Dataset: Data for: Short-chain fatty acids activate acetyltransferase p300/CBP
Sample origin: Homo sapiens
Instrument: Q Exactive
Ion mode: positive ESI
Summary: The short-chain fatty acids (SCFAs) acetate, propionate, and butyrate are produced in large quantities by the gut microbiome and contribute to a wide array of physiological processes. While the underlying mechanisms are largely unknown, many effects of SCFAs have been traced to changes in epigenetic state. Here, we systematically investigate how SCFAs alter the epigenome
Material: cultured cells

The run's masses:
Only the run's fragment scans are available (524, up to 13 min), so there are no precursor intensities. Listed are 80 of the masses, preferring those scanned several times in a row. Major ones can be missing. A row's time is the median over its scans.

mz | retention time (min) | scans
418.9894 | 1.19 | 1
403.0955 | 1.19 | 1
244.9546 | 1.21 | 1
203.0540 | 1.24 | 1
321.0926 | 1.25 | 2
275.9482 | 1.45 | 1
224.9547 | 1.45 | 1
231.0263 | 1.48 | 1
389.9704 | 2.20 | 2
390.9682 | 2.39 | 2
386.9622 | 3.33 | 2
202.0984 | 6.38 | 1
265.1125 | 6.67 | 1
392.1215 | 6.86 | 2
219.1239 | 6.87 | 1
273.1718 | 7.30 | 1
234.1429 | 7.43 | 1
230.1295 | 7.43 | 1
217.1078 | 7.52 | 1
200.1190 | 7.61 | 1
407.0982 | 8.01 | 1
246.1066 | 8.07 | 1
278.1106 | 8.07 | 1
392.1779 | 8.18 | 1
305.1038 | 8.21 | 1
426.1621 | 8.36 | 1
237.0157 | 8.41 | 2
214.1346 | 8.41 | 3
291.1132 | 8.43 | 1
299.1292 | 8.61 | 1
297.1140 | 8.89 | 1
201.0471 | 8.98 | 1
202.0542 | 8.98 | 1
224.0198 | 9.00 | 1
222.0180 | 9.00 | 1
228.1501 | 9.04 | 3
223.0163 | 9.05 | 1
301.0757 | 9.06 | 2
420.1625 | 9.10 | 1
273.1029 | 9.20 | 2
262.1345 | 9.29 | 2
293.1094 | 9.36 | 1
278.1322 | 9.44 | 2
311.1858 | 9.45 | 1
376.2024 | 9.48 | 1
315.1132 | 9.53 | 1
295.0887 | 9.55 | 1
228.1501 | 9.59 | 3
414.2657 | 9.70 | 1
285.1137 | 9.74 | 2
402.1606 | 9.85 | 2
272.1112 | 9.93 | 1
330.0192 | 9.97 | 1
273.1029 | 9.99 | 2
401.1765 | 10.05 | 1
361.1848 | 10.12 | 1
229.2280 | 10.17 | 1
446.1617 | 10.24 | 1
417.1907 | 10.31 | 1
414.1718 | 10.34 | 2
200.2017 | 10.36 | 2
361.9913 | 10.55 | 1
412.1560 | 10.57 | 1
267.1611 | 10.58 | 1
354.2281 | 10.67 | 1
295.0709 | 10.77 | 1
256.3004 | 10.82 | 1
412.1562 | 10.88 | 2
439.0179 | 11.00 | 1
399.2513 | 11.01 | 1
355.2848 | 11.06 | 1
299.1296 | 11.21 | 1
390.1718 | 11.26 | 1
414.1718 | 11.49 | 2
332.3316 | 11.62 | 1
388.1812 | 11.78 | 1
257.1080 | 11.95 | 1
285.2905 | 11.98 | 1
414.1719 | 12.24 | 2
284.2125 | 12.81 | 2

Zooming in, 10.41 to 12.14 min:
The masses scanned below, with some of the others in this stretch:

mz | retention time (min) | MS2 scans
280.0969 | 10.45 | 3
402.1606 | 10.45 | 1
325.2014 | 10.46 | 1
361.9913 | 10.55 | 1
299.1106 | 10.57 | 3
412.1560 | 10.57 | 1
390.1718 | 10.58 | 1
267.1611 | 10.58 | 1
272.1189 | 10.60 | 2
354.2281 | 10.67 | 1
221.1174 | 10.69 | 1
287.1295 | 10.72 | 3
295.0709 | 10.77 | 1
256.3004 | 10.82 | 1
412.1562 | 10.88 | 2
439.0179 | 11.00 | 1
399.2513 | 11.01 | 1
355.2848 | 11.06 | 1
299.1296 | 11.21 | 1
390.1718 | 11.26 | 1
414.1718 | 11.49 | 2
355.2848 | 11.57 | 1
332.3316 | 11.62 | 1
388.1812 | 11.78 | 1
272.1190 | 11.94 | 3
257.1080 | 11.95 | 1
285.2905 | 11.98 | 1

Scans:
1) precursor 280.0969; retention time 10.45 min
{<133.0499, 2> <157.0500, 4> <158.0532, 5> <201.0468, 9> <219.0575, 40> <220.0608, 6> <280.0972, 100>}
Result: Tentative composition C18H16OP+. What was isolated is the M+1 isotope of that ion.

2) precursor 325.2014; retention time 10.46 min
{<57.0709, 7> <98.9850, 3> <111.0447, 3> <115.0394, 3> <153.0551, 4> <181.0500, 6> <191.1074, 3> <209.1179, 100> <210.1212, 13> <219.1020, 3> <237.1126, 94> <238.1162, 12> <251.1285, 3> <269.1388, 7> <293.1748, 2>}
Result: Ion C18H29O5+, likely [M+H]+ of C18H28O5; structure open. (p = 0.82).
Peak assignments:
269.1388 C14H21O5+ loss of C4H8
237.1126 C13H17O4+ loss of C5H12O
209.1179 C12H17O3+
181.0500 C9H9O4+
153.0551 C8H9O3+
57.0709 C4H9+

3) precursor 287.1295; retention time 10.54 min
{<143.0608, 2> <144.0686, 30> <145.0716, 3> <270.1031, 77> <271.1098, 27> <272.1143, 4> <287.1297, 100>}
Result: Tentative composition C18H15N4+. (p = 0.67).
Ranked candidates for C18H14N4 [M+H]+:
Nc1ccc(-c2ccc(N)c3cccnc23)c2ncccc12 (in silico), p=11%
something else, p=89%
Peak assignments:
287.1297 C18H15N4+ (precursor)
270.1031 C18H12N3+ loss of NH3
144.0686 C9H8N2+•

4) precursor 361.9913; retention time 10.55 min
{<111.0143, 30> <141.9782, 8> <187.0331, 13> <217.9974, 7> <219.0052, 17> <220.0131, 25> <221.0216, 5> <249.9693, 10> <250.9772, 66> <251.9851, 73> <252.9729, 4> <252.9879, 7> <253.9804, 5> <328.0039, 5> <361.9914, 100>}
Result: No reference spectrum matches. Tentative formulas, best first: C14H8N3O5S2+, score 0.10.

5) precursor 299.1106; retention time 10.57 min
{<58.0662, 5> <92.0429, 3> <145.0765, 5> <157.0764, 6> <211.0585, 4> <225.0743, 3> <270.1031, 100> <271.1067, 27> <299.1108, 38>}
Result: Composition C12H20NaO7+; not identified further. Some main peaks are unassigned, so the spectrum may be mixed.

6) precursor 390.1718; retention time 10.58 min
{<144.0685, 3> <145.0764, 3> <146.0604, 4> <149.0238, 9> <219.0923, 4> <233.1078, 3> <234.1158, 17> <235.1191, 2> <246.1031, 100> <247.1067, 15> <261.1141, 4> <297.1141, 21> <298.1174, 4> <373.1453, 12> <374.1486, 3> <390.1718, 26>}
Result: Tentative composition C25H20N5+. (p = 0.66).
Peak assignments:
390.1718 C25H20N5+ (precursor)
373.1453 C25H17N4+ loss of NH3
297.1141 C19H13N4+ loss of C6H7N
261.1141 C16H13N4+
246.1031 C16H12N3+
234.1158 C16H14N2+•
219.0923 C15H11N2+

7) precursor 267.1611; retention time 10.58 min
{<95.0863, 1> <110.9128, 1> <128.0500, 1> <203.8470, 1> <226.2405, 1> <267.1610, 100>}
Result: Tentative composition C16H19N4+. (p = 0.52).
Peak assignments:
267.1610 C16H19N4+ (precursor)
128.0500 C9H6N+
95.0863 C7H11+

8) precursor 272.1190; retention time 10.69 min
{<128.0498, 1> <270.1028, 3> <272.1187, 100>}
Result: Ion C18H14N3+, likely [M+H]+ of C18H13N3; structure open.

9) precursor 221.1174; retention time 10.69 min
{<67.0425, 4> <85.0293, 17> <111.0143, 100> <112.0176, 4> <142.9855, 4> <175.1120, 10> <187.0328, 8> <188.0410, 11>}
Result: Ion C13H17O3+, likely [M+H]+ of C13H16O3; structure open.

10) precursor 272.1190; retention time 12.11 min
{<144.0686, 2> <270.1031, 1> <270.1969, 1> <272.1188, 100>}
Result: Tentative composition C18H14N3+.

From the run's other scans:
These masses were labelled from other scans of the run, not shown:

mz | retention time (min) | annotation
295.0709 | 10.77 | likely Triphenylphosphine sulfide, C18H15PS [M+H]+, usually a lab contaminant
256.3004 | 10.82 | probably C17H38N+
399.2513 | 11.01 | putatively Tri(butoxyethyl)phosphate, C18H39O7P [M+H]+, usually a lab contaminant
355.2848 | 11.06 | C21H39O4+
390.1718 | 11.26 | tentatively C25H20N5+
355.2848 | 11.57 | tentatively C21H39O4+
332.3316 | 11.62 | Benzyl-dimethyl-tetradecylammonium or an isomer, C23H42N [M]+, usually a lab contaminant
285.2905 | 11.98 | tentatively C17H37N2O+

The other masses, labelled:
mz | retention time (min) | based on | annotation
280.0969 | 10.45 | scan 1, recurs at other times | perhaps an isotope peak of C18H16OP+ (perhaps background, or a peak's tail)
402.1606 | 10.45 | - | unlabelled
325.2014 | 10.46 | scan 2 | probably C18H28O5 [M+H]+
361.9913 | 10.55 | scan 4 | unlabelled
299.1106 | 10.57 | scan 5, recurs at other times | probably C12H20NaO7+ (the spectrum may be mixed) (perhaps background, or a peak's tail)
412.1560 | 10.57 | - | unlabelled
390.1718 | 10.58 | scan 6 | tentatively C25H20N5+
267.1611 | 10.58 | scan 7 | tentatively C16H19N4+
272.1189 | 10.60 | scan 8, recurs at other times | probably C18H13N3 [M+H]+ (perhaps background, or a peak's tail)
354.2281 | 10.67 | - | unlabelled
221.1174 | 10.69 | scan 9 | probably C13H16O3 [M+H]+
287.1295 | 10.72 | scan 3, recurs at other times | tentatively C18H15N4+ (perhaps background, or a peak's tail)
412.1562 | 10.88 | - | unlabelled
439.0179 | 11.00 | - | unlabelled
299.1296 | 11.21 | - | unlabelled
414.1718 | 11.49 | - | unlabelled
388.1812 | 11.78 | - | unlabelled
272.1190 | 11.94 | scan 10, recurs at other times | tentatively C18H14N3+ (perhaps background, or a peak's tail)
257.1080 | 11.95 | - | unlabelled